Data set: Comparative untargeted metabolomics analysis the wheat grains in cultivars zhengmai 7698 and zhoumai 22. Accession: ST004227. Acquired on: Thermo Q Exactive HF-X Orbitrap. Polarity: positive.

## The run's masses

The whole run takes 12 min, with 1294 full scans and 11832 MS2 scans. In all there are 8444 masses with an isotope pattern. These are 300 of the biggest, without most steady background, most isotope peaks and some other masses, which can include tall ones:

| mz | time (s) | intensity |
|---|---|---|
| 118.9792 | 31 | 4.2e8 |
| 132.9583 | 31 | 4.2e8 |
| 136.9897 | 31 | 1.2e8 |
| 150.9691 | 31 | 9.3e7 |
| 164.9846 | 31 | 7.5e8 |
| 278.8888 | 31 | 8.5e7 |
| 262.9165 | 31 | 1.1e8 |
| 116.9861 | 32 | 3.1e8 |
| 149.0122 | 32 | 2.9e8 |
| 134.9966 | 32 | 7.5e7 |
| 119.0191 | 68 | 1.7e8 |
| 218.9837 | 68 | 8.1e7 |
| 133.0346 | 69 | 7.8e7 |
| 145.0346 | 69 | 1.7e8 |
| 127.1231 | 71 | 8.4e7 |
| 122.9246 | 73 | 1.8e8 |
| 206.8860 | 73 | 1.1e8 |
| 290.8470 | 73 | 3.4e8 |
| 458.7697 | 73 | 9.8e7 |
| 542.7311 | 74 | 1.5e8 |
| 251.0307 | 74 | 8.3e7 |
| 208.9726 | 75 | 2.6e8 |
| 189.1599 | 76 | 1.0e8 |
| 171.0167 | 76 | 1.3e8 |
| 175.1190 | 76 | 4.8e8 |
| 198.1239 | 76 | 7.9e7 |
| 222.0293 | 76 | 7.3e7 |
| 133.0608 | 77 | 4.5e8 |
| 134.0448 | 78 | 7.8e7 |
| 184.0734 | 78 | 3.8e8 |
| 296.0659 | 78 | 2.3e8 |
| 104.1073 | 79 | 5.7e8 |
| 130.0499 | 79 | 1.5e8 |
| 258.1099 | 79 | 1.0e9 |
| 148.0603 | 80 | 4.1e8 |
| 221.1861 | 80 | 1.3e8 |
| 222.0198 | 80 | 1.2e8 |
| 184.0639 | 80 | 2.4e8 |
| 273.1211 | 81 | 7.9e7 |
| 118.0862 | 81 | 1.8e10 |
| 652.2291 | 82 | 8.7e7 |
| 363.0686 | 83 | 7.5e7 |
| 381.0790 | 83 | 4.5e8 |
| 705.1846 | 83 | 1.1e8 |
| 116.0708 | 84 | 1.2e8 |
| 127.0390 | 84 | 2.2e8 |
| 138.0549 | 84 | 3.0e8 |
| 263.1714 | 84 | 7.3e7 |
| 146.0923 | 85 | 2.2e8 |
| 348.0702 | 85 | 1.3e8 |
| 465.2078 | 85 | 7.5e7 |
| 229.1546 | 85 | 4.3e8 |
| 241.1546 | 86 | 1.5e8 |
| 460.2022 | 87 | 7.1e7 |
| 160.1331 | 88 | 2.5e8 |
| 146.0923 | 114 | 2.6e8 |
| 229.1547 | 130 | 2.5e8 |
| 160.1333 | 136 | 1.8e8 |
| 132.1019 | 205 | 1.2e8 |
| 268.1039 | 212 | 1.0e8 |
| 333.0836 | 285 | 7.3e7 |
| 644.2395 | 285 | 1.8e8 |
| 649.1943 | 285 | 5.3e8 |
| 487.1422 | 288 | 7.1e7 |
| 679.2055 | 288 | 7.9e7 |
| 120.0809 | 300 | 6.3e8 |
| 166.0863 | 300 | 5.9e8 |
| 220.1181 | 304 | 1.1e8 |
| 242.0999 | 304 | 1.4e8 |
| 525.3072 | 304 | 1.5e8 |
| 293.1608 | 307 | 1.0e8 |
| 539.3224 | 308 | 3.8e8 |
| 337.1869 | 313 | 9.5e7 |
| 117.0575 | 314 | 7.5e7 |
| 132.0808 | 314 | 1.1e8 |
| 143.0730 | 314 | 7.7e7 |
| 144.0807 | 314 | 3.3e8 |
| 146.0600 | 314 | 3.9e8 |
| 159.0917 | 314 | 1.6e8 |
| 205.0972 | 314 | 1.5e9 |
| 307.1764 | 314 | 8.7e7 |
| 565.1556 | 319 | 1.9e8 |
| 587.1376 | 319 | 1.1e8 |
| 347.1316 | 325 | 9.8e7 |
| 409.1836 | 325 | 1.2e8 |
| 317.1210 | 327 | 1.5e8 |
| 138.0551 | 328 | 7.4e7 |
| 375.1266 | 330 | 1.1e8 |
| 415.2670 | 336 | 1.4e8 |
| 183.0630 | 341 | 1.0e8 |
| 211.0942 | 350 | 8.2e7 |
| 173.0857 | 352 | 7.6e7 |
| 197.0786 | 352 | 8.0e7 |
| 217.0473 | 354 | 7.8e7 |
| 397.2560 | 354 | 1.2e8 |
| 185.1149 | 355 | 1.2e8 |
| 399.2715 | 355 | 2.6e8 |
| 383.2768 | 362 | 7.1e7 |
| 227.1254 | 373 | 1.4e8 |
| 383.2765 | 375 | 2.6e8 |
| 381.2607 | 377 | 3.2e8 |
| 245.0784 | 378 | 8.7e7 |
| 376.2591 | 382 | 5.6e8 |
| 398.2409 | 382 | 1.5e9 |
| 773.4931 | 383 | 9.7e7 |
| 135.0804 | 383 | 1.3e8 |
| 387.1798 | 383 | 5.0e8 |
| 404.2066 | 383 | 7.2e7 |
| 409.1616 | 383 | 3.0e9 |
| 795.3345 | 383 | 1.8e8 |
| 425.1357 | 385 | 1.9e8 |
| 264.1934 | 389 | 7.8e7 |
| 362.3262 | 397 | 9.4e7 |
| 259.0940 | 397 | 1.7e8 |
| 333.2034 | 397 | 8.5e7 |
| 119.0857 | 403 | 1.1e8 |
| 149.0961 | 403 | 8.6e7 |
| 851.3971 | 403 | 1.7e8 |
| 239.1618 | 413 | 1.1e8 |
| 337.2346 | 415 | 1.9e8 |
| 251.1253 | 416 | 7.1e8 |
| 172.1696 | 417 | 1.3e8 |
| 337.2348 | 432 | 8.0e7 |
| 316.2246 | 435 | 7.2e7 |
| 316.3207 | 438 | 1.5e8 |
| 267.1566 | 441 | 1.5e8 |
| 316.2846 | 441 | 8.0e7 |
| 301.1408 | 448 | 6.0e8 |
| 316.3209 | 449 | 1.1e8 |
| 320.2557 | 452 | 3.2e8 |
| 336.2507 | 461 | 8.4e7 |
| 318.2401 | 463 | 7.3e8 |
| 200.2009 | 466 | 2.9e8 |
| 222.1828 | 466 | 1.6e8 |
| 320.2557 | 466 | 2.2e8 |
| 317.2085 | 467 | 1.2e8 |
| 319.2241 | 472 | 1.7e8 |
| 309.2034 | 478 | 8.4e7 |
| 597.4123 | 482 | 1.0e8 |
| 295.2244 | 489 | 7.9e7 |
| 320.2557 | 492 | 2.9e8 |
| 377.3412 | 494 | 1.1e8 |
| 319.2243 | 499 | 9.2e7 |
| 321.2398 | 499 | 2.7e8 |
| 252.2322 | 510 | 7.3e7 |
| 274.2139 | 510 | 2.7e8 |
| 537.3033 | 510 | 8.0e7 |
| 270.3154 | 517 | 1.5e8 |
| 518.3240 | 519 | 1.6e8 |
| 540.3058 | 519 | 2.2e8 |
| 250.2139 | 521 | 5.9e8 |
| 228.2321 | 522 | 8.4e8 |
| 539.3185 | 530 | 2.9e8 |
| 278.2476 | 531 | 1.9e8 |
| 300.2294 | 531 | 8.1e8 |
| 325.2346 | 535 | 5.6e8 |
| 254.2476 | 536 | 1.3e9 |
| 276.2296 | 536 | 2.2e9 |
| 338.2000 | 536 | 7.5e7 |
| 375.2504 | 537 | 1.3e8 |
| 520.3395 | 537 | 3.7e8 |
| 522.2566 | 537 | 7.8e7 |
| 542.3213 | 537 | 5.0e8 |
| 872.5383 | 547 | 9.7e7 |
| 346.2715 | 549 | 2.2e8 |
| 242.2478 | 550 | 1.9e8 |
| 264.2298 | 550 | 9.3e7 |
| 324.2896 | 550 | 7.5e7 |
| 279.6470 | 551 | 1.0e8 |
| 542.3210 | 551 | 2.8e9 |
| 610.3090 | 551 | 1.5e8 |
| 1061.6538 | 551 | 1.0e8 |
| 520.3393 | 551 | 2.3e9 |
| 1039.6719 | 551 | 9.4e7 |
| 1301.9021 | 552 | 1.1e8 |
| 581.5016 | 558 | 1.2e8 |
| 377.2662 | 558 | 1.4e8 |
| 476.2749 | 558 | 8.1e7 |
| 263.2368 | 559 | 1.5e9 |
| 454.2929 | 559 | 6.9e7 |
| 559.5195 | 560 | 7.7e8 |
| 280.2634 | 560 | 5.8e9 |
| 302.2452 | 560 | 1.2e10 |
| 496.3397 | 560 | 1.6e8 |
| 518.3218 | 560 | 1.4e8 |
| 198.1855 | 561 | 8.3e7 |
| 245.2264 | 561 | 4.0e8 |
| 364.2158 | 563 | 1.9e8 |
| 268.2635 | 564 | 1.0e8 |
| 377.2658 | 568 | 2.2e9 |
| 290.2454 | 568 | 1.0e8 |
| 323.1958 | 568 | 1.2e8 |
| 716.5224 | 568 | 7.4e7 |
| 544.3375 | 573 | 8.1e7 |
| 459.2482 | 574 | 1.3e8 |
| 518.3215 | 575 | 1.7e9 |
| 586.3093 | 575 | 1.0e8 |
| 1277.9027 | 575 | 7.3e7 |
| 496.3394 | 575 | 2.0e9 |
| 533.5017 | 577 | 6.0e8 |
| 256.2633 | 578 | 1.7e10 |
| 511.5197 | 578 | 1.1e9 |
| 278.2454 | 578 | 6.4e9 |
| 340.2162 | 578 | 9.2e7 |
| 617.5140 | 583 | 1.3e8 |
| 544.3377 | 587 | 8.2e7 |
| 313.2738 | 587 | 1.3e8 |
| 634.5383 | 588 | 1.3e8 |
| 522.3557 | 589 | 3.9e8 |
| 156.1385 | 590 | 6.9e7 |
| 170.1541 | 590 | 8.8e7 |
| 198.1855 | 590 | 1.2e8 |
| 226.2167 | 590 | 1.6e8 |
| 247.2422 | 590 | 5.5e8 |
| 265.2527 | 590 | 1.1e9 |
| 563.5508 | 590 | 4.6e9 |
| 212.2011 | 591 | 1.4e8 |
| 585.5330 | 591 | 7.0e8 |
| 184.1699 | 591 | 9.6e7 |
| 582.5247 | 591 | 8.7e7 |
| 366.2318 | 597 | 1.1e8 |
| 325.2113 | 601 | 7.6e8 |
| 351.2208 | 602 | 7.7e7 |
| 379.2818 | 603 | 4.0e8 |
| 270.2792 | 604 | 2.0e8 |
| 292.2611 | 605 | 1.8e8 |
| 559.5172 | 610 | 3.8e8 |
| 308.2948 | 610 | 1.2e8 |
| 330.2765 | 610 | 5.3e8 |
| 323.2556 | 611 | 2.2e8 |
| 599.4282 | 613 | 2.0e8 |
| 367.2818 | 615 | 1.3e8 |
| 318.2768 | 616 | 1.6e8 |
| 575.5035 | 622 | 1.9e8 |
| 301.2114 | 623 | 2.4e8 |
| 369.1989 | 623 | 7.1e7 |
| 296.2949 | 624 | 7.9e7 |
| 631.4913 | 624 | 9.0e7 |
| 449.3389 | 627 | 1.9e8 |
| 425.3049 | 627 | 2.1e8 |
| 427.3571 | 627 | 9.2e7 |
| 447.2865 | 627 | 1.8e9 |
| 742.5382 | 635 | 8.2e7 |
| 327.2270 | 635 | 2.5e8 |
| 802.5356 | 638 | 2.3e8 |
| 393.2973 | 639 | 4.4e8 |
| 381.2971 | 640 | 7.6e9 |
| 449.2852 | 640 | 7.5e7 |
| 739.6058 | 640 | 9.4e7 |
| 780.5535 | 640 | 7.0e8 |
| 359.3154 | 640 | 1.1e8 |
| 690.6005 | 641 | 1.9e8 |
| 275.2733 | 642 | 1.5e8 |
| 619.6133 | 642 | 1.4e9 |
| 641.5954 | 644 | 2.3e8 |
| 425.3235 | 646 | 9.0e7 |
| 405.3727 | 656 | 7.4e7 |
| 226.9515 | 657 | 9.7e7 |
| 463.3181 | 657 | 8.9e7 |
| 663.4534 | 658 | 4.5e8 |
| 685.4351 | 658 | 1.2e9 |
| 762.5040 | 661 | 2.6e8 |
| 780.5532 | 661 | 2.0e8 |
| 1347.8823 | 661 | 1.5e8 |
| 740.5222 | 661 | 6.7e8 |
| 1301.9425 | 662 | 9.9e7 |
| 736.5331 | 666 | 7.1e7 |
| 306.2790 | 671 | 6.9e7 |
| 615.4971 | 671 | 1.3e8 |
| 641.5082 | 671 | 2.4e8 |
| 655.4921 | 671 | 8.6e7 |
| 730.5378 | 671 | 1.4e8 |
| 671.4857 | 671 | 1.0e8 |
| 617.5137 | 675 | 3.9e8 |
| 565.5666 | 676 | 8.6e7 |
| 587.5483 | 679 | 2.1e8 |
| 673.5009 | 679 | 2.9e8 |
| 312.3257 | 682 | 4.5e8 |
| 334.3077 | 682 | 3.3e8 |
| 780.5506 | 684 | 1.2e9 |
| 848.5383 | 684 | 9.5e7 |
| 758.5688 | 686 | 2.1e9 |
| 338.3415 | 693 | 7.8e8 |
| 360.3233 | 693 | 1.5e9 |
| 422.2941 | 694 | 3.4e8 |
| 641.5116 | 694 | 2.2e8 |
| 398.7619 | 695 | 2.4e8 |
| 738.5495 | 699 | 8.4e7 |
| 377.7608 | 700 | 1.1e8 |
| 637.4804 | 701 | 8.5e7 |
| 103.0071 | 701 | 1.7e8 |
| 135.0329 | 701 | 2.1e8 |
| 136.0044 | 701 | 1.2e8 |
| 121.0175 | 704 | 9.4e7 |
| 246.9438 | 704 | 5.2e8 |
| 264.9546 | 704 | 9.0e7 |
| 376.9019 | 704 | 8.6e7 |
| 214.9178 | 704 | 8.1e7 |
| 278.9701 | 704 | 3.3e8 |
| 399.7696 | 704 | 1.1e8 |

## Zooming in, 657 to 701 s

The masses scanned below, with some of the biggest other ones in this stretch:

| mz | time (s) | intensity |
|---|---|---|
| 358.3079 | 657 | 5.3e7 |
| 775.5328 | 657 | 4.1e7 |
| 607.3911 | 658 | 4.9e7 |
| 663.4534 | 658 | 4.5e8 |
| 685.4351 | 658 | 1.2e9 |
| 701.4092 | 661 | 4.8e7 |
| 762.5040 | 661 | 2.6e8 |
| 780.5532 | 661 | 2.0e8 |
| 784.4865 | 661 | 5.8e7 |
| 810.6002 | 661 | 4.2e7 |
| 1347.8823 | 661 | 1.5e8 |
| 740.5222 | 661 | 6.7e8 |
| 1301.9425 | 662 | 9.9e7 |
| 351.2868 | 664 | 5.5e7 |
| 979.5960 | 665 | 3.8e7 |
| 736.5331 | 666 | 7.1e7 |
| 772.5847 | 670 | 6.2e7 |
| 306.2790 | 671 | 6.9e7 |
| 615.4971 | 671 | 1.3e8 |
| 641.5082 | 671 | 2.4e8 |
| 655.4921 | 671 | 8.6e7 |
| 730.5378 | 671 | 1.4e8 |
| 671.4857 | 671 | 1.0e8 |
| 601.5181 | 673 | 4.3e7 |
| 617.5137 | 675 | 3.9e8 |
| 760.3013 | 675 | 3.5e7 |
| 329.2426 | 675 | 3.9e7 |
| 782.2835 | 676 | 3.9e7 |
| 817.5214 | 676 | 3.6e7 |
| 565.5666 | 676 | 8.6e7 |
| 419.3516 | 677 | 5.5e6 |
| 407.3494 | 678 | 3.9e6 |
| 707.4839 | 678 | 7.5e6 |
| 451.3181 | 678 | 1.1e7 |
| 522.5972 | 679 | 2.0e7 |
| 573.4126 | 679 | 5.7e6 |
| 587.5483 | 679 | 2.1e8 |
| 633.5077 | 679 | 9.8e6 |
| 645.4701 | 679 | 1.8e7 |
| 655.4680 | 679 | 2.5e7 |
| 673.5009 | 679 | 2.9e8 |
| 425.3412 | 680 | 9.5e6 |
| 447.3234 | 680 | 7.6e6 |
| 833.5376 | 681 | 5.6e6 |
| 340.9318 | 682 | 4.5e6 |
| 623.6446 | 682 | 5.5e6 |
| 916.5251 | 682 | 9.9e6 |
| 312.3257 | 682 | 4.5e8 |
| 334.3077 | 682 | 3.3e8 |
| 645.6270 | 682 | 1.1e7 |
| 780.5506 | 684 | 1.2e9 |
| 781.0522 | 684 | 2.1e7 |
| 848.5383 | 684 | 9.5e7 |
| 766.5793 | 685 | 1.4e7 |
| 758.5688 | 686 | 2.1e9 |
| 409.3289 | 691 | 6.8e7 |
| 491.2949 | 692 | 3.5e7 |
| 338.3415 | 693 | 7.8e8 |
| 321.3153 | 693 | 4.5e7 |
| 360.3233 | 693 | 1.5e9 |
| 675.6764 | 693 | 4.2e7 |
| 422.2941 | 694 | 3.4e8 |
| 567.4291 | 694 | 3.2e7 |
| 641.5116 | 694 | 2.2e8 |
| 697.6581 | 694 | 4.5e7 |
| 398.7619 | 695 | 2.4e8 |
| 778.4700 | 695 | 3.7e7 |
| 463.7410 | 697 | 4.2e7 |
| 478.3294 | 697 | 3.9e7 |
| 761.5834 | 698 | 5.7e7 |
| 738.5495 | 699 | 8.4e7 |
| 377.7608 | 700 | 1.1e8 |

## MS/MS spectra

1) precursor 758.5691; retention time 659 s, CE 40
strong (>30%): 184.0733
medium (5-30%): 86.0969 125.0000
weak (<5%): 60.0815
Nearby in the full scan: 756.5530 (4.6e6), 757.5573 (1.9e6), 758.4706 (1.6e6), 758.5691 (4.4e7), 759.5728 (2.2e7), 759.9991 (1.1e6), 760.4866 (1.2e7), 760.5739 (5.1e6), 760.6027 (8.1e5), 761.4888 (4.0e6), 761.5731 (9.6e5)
phosphatidylcholine; PC 34:2; C42H80NO8P; [M+H]+.
Peaks: 184.0733 C5H15NO4P+; 125.0000 C2H6O4P+; 86.0969 C5H12N+

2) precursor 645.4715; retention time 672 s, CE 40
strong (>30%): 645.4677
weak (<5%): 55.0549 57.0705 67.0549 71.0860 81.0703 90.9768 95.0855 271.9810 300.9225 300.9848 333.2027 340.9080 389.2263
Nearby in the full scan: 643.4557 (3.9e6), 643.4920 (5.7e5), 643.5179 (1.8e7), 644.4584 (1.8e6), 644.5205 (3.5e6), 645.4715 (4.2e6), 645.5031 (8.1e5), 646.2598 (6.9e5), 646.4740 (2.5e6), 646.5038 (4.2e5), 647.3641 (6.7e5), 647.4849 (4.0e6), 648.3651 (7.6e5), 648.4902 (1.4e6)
Small ions: 95.0855 C7H11+, 81.0703 C6H9+, 71.0860 C5H11+, 67.0549 C5H7+, 57.0705 C4H9+, 55.0549 C4H7+.

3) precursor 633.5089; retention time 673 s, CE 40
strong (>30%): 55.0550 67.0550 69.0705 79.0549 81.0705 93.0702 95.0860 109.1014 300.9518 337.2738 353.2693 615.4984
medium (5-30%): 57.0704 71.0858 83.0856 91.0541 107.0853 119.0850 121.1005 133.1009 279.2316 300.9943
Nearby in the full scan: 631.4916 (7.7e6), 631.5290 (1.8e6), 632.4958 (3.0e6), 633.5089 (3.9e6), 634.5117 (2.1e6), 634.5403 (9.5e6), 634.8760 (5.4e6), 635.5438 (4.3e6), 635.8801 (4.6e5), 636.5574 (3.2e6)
Ion formula probably C39H69O6+.
Peaks: 615.4984 C39H67O5+ loss of H2O; 353.2693 C21H37O4+; 337.2738 C21H37O3+; 279.2316 C18H31O2+; 133.1009 C10H13+; 121.1005 C9H13+; 119.0850 C9H11+; 109.1014 C8H13+; 107.0853 C8H11+; 95.0860 C7H11+; 93.0702 C7H9+; 91.0541 C7H7+; 83.0856 C6H11+; 81.0705 C6H9+; 79.0549 C6H7+; 71.0858 C5H11+; 69.0705 C5H9+; 67.0550 C5H7+; 57.0704 C4H9+; 55.0550 C4H7+

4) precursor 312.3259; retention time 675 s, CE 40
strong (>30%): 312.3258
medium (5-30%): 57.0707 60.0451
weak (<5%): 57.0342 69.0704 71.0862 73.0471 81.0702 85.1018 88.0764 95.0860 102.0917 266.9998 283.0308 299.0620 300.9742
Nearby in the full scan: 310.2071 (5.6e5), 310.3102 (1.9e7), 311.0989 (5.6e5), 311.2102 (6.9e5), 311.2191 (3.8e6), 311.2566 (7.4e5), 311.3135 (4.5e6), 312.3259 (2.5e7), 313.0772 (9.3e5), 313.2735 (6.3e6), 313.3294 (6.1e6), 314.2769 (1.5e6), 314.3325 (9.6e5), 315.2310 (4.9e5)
[M+H]+ of C20H41NO; a weak lead is N-octadecylacetamide, CCCCCCCCCCCCCCCCCCNC(C)=O or something close to it. Confidence 0.66.
Peaks: 312.3258 C20H42NO+ precursor; 102.0917 C5H12NO+; 95.0860 C7H11+; 88.0764 C4H10NO+; 85.1018 C6H13+; 71.0862 C5H11+; 60.0451 C2H6NO+; 57.0707 C4H9+

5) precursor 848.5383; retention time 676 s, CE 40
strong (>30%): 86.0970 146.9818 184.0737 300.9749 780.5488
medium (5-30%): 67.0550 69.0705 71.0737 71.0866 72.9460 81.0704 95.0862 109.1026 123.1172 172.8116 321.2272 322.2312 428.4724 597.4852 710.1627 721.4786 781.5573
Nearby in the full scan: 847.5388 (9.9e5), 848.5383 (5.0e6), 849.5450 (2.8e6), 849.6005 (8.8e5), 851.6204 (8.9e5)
The ion is C45H80NNaO10P+. Another ion of the same compound would help confirm this. Confidence 0.93.
Peaks: 721.4786 C39H71NaO8P+; 321.2272 C16H33O6+; 300.9749 C10H6O9P+; 146.9818 C2H5NaO4P+; 123.1172 C9H15+; 95.0862 C7H11+; 86.0970 C5H12N+; 81.0704 C6H9+; 71.0866 C5H11+; 69.0705 C5H9+; 67.0550 C5H7+

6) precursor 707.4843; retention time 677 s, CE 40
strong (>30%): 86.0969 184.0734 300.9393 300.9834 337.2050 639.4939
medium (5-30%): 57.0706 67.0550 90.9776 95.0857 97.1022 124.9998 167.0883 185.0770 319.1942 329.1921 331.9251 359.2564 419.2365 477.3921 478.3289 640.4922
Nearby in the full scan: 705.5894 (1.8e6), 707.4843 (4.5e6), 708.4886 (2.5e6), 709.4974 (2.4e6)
Small ions: 95.0857 C7H11+, 86.0969 C5H12N+, 67.0550 C5H7+, 57.0706 C4H9+.

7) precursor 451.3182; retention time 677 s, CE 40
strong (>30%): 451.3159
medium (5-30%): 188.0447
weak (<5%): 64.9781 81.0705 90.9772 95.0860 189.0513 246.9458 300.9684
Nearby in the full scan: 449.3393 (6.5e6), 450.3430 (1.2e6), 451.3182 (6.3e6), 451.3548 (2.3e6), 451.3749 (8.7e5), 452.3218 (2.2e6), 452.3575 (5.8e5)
Small ions: 95.0860 C7H11+, 81.0705 C6H9+.

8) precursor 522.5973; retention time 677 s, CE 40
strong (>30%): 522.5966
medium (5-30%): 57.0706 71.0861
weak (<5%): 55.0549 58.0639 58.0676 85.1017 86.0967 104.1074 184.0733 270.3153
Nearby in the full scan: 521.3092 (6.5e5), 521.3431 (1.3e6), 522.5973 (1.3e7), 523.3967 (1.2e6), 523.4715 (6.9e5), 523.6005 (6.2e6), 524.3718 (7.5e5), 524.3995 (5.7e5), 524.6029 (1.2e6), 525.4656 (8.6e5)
The ion is C36H76N+. Confidence 0.99.
Peaks: 522.5966 C36H76N+ precursor; 270.3153 C18H40N+; 86.0967 C5H12N+; 85.1017 C6H13+; 71.0861 C5H11+; 57.0706 C4H9+; 55.0549 C4H7+

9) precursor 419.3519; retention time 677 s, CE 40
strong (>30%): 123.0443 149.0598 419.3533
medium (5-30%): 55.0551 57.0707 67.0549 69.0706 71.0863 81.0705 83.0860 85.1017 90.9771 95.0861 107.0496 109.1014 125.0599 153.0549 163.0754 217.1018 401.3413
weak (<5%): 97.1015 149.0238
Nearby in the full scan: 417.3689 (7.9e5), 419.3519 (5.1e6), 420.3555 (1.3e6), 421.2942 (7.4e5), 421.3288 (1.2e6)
[M+H]+ of C27H46O3; a weak lead is 1-(3,5-dihydroxyphenyl)henicosan-2-one, CCCCCCCCCCCCCCCCCCCC(=O)Cc1cc(O)cc(O)c1 or something close to it. Confidence 0.50.
Structure candidates for C27H46O3 [M+H]+, most likely first: 1-(3,5-dihydroxyphenyl)henicosan-2-one, CCCCCCCCCCCCCCCCCCCC(=O)Cc1cc(O)cc(O)c1 (35%); not listed (65%)
Peaks: 419.3533 C27H47O3+ precursor; 401.3413 C27H45O2+ loss of H2O; 163.0754 C10H11O2+; 153.0549 C8H9O3+; 149.0598 C9H9O2+; 125.0599 C7H9O2+; 123.0443 C7H7O2+; 109.1014 C8H13+; 107.0496 C7H7O+; 97.1015 C7H13+; 95.0861 C7H11+; 85.1017 C6H13+; 83.0860 C6H11+; 81.0705 C6H9+; 71.0863 C5H11+; 69.0706 C5H9+; 67.0549 C5H7+; 57.0707 C4H9+; 55.0551 C4H7+

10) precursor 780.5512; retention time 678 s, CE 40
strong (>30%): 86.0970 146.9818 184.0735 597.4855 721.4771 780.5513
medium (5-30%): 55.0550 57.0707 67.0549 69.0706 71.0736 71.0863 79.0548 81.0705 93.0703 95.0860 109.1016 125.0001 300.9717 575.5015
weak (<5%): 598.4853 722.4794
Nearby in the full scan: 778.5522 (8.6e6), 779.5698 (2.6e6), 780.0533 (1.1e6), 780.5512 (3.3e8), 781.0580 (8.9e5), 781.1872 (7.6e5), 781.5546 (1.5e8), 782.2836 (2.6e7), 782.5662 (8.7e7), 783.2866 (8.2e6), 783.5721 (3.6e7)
This mass peaks at the same time as that of scan 1, and together they fit one molecule, C42H80NO8P, as [M+H]+ there and [M+Na]+ here. The ion is then C42H80NNaO8P+.
Peaks: 780.5513 C42H80NNaO8P+ precursor; 721.4771 C39H71NaO8P+ loss of C3H9N; 575.5015 C35H68NaO4+; 146.9818 C2H5NaO4P+; 109.1016 C8H13+; 95.0860 C7H11+; 93.0703 C7H9+; 86.0970 C5H12N+; 81.0705 C6H9+; 79.0548 C6H7+; 71.0863 C5H11+; 69.0706 C5H9+; 67.0549 C5H7+; 57.0707 C4H9+; 55.0550 C4H7+

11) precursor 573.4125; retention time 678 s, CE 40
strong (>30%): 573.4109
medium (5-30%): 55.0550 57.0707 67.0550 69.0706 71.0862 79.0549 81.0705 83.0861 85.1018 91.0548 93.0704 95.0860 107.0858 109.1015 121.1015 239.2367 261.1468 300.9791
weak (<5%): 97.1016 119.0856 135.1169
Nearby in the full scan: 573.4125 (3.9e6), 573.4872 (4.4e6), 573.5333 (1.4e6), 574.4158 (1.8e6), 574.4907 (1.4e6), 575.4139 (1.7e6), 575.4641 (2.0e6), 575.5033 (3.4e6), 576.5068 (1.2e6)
Small ions: 135.1169 C10H15+, 121.1015 C9H13+, 119.0856 C9H11+, 109.1015 C8H13+, 107.0858 C8H11+, 97.1016 C7H13+, 95.0860 C7H11+, 93.0704 C7H9+, 91.0548 C7H7+, 85.1018 C6H13+, 83.0861 C6H11+, 81.0705 C6H9+, 79.0549 C6H7+, 71.0862 C5H11+, 69.0706 C5H9+, 67.0550 C5H7+, 57.0707 C4H9+, 55.0550 C4H7+. Often a marker: 91.0548 (benzyl or tropylium); isomers are possible. Ranked ion formulas (unconfirmed): C33H58NaO6+ 0.16. The spectrum may be mixed.

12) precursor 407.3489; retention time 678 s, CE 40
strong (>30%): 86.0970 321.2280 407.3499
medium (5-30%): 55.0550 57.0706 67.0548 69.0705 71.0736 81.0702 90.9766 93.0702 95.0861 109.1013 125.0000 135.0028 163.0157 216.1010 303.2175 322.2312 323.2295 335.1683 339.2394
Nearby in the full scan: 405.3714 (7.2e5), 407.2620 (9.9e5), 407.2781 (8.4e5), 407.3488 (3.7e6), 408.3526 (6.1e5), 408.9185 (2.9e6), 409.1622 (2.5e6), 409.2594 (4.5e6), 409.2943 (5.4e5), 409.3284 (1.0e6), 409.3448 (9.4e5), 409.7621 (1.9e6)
Small ions: 109.1013 C8H13+, 95.0861 C7H11+, 93.0702 C7H9+, 86.0970 C5H12N+, 81.0702 C6H9+, 69.0705 C5H9+, 67.0548 C5H7+, 57.0706 C4H9+, 55.0550 C4H7+.

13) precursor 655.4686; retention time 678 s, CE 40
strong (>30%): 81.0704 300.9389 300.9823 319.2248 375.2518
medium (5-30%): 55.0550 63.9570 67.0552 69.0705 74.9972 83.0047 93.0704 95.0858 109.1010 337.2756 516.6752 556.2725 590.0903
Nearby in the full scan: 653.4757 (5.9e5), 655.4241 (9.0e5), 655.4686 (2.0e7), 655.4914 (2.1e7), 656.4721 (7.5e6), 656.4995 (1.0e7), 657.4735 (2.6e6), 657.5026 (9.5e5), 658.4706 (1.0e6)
Ion formula probably C39H68KO5+. Another ion of the same compound would help confirm this. The spectrum may be mixed.

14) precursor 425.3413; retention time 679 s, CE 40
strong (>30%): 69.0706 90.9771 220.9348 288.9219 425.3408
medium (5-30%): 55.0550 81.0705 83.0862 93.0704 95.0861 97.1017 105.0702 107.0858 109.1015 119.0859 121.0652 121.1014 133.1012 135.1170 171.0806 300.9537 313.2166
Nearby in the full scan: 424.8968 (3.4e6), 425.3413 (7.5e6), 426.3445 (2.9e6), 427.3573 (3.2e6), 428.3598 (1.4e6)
Ion formula probably C29H45O2+. Confidence 0.56.
Peaks: 425.3408 C29H45O2+ precursor; 313.2166 C21H29O2+; 171.0806 C12H11O+; 135.1170 C10H15+; 133.1012 C10H13+; 121.1014 C9H13+; 121.0652 C8H9O+; 119.0859 C9H11+; 109.1015 C8H13+; 107.0858 C8H11+; 105.0702 C8H9+; 97.1017 C7H13+; 95.0861 C7H11+; 93.0704 C7H9+; 83.0862 C6H11+; 81.0705 C6H9+; 69.0706 C5H9+; 55.0550 C4H7+

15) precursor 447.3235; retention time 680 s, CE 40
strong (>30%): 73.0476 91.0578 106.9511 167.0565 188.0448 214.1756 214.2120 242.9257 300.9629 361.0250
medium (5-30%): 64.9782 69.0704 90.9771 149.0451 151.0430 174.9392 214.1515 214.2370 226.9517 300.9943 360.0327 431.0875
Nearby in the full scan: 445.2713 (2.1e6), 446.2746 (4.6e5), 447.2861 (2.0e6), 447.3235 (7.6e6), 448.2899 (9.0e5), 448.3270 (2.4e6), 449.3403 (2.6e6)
Small ions: 149.0451 C5H9O5+, 69.0704 C5H9+.

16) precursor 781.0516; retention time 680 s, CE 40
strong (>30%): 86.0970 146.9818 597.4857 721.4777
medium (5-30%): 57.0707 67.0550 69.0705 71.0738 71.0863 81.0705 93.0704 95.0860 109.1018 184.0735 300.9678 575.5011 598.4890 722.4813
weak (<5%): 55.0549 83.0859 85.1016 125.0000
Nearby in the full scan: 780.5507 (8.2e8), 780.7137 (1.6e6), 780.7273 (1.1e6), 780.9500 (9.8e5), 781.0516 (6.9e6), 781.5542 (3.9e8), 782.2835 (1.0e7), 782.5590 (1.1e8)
Small ions: 109.1018 C8H13+, 95.0860 C7H11+, 93.0704 C7H9+, 86.0970 C5H12N+, 81.0705 C6H9+, 71.0863 C5H11+, 69.0705 C5H9+, 67.0550 C5H7+, 57.0707 C4H9+. The spectrum may be mixed.

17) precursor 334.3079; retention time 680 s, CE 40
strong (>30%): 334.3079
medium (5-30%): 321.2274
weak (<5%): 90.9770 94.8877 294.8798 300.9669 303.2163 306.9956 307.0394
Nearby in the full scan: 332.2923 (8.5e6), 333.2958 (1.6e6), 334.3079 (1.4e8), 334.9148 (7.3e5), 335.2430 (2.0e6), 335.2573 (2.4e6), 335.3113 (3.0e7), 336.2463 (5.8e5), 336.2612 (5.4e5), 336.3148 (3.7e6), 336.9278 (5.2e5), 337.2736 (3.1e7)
Appears at about the same time as scan 4, and the two masses fit one molecule, C20H41NO, as [M+H]+ there and [M+Na]+ here. The ion is then C20H41NNaO+.

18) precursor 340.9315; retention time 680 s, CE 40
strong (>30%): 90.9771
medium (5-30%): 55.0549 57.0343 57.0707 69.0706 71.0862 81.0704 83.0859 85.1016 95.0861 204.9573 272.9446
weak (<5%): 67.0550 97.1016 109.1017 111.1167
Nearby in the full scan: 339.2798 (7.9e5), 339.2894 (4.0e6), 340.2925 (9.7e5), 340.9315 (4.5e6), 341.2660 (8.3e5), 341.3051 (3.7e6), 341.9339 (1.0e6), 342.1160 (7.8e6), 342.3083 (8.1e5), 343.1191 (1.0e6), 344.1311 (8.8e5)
Small ions: 95.0861 C7H11+, 85.1016 C6H13+, 83.0859 C6H11+, 81.0704 C6H9+, 71.0862 C5H11+, 69.0706 C5H9+, 57.0707 C4H9+, 57.0343 C3H5O+, 55.0549 C4H7+. The spectrum may be mixed.

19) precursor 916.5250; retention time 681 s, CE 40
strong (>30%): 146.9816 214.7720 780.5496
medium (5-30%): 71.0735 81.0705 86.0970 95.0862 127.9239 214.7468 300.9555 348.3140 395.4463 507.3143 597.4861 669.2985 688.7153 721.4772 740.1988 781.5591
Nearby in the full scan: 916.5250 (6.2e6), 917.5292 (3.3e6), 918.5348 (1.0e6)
Ion formula probably C46H78NO17+. This scan alone may not settle the call.

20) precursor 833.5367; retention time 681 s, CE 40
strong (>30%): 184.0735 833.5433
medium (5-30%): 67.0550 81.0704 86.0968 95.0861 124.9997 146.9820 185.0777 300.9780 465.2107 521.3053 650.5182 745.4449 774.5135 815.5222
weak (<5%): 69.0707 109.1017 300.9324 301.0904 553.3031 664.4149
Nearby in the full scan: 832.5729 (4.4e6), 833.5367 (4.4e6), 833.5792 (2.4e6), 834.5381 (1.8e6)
Small ions: 95.0861 C7H11+, 86.0968 C5H12N+, 81.0704 C6H9+, 67.0550 C5H7+.

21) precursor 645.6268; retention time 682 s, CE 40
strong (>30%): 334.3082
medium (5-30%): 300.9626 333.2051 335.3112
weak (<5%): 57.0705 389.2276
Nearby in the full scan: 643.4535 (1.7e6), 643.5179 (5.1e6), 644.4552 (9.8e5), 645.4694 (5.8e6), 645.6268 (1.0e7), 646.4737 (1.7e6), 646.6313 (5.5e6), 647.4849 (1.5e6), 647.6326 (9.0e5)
Elutes with scan 4, and the two masses fit one molecule, C20H41NO, as [M+H]+ there and [2M+Na]+ here. From this scan alone: [2M+Na]+ of C20H41NO; a weak lead is Icosanamide, CCCCCCCCCCCCCCCCCCCC(N)=O or something close to it. Another ion of the same compound would help confirm this. Confidence 0.52.
Peaks: 334.3082 C20H41NNaO+

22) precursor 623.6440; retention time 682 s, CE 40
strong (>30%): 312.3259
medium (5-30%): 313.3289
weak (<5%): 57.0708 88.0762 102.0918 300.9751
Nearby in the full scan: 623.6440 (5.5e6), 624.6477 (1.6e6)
Appears at about the same time as scan 4, and together they fit one molecule, C20H41NO, as [M+H]+ there and [2M+H]+ here. So this ion is probably C40H83N2O2+.
Peaks: 312.3259 C20H42NO+; 88.0762 C4H10NO+

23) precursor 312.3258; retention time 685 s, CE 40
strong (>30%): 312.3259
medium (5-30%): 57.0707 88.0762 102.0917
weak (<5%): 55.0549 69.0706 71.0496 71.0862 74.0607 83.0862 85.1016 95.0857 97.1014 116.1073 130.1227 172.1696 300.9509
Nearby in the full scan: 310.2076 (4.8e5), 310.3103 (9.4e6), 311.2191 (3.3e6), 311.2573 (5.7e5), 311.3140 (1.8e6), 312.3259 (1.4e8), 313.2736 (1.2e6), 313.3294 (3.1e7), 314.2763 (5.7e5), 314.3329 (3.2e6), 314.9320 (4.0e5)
The ion is C20H42NO+. Confidence 1.00. Class: Fatty Acyls.
Peaks: 312.3259 C20H42NO+ precursor; 172.1696 C10H22NO+; 130.1227 C7H16NO+; 116.1073 C6H14NO+; 102.0917 C5H12NO+; 97.1014 C7H13+; 95.0857 C7H11+; 88.0762 C4H10NO+; 85.1016 C6H13+; 83.0862 C6H11+; 74.0607 C3H8NO+; 71.0862 C5H11+; 71.0496 C4H7O+; 69.0706 C5H9+; 57.0707 C4H9+; 55.0549 C4H7+

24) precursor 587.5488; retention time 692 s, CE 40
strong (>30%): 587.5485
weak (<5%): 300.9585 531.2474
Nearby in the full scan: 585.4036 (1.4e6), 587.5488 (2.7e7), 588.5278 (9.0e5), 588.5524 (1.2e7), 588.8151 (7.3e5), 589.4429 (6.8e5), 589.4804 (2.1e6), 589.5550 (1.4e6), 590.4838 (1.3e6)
The ion is C36H72N2NaO2+. Another ion of the same compound would help confirm this.

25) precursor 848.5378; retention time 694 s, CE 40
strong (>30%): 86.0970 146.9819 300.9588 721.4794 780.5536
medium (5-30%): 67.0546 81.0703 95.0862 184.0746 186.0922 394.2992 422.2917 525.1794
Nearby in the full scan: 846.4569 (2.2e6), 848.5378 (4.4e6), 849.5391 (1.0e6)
Small ions: 95.0862 C7H11+, 86.0970 C5H12N+, 81.0703 C6H9+, 67.0546 C5H7+.

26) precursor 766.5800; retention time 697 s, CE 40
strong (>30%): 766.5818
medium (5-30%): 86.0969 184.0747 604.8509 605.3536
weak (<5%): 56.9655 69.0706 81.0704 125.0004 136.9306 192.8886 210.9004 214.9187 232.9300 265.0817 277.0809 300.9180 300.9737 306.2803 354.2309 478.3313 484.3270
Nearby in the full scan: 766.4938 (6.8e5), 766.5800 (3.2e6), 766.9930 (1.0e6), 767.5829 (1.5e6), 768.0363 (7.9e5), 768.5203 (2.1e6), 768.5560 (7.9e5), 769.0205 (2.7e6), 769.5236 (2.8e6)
Small ions: 86.0969 C5H12N+, 81.0704 C6H9+, 69.0706 C5H9+.

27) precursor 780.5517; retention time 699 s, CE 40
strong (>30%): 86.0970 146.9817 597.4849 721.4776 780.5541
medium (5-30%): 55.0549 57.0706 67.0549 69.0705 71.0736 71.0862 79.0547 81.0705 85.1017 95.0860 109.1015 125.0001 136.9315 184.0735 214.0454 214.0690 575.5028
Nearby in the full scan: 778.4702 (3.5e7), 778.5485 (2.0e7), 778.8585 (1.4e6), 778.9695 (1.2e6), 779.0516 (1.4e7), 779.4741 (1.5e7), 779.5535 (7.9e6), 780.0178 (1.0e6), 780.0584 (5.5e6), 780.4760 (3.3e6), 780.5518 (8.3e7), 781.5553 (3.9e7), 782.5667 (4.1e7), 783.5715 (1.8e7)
This mass peaks at the same time as that of scan 1, and together they fit one molecule, C42H80NO8P, as [M+H]+ there and [M+Na]+ here. The ion is then C42H80NNaO8P+.
Peaks: 780.5541 C42H80NNaO8P+ precursor; 721.4776 C39H71NaO8P+ loss of C3H9N; 214.0690 C7H13NNaO5+; 146.9817 C2H5NaO4P+; 109.1015 C8H13+; 95.0860 C7H11+; 86.0970 C5H12N+; 85.1017 C6H13+; 81.0705 C6H9+; 79.0547 C6H7+; 71.0862 C5H11+; 69.0705 C5H9+; 67.0549 C5H7+; 57.0706 C4H9+; 55.0549 C4H7+

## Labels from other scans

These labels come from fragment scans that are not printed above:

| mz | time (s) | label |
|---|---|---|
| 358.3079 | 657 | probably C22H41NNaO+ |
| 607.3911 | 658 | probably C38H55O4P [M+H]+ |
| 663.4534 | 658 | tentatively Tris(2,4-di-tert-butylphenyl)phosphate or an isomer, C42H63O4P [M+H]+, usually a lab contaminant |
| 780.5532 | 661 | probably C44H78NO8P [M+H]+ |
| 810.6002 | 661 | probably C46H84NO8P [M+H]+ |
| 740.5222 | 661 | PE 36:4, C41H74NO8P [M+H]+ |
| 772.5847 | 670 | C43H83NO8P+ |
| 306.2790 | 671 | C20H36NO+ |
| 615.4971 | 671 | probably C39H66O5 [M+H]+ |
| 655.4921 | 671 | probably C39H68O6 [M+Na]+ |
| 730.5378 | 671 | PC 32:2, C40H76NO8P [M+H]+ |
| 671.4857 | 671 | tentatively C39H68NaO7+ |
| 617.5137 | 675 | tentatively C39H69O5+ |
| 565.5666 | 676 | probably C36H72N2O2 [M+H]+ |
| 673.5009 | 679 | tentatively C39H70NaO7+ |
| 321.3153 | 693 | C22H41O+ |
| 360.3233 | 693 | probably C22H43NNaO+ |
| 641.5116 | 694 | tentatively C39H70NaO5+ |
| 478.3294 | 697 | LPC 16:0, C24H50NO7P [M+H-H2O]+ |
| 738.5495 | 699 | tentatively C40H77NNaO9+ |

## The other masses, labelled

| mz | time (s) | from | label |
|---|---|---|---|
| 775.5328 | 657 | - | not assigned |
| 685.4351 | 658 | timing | probably [M+Na]+ of the molecule that gives 663.4534 (tentatively Tris(2,4-di-tert-butylphenyl)phosphate or an isomer), usually a lab contaminant |
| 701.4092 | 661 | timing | probably [M+K]+ of the molecule that gives 663.4534 (tentatively Tris(2,4-di-tert-butylphenyl)phosphate or an isomer), usually a lab contaminant |
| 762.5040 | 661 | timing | probably [M+Na]+ of the molecule that gives 740.5222 (PE 36:4) |
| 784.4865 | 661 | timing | probably [M+2Na-H]+ of the molecule that gives 740.5222 (PE 36:4) |
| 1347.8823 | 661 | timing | probably [2M+Na]+ of the molecule that gives 663.4534 (tentatively Tris(2,4-di-tert-butylphenyl)phosphate or an isomer), usually a lab contaminant |
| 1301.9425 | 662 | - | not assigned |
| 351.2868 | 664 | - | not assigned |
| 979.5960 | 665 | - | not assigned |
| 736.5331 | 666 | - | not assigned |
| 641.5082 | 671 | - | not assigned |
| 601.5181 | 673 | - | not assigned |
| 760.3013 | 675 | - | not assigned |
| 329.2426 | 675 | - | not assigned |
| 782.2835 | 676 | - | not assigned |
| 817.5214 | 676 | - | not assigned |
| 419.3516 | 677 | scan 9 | tentatively 1-(3,5-dihydroxyphenyl)henicosan-2-one or an isomer, C27H46O3 [M+H]+ |
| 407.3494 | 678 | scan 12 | not assigned |
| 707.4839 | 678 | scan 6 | not assigned |
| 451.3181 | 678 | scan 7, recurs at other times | not assigned (perhaps background, or a peak's tail) |
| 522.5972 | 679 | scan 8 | C36H76N+ |
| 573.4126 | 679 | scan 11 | not assigned |
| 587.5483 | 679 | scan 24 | probably C36H72N2NaO2+ |
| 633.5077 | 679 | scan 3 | tentatively C39H69O6+ |
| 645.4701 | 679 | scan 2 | not assigned |
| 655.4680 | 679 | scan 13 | tentatively C39H68KO5+ (the spectrum may be mixed) |
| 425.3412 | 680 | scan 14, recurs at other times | tentatively C29H45O2+ (perhaps background, or a peak's tail) |
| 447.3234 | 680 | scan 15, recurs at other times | not assigned (perhaps background, or a peak's tail) |
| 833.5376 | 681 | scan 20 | not assigned |
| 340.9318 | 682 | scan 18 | not assigned |
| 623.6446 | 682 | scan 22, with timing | probably [2M+H]+ of the molecule that gives 312.3257 (tentatively N-octadecylacetamide or an isomer) |
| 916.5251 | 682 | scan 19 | tentatively C46H78NO17+ |
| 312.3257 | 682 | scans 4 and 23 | tentatively N-octadecylacetamide or an isomer, C20H41NO [M+H]+ |
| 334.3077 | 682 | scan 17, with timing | probably [M+Na]+ of the molecule that gives 312.3257 (tentatively N-octadecylacetamide or an isomer) |
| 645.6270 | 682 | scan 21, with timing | tentatively Icosanamide or an isomer, C20H41NO [2M+Na]+, though it may just be [2M+Na]+ of the molecule that gives 312.3257 (tentatively N-octadecylacetamide or an isomer) |
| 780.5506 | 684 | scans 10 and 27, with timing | probably [M+Na]+ of the molecule that gives 758.5688 (PC 34:2) |
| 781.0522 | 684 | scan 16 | not assigned |
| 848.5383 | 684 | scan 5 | probably C45H80NNaO10P+ |
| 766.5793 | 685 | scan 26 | not assigned |
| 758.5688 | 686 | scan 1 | PC 34:2, C42H80NO8P [M+H]+ |
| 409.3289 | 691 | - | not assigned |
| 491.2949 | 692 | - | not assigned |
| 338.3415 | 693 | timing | probably [M+H]+ of the molecule that gives 360.3233 (C22H43NO) |
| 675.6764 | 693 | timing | probably [2M+H]+ of the molecule that gives 360.3233 (C22H43NO) |
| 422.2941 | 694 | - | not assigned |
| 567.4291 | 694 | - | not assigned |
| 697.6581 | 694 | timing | probably [2M+Na]+ of the molecule that gives 360.3233 (C22H43NO) |
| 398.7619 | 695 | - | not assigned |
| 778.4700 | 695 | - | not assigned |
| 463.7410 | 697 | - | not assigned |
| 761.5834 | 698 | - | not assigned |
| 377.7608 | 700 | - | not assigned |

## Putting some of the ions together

- At 658 s, 4 masses probably come from one molecule, tentatively Tris(2,4-di-tert-butylphenyl)phosphate or an isomer (C42H63O4P), usually a lab contaminant: 663.4534 [M+H]+, 685.4351 [M+Na]+, 701.4092 [M+K]+ and 1347.8823 [2M+Na]+.
- At 661 s, 3 masses probably come from one molecule, PE 36:4 (C41H74NO8P): 740.5222 [M+H]+, 762.5040 [M+Na]+ and 784.4865 [M+2Na-H]+.
- At 682 s, 3 masses probably come from one molecule, tentatively N-octadecylacetamide or an isomer (C20H41NO): 312.3257 [M+H]+, 334.3077 [M+Na]+ and 623.6446 [2M+H]+.
- At 686 s, 2 masses probably come from one molecule, PC 34:2 (C42H80NO8P): 758.5688 [M+H]+ and 780.5506 [M+Na]+.
- At 693 s, 4 masses probably come from one molecule, C22H43NO: 360.3233 [M+Na]+, 338.3415 [M+H]+, 675.6764 [2M+H]+ and 697.6581 [2M+Na]+.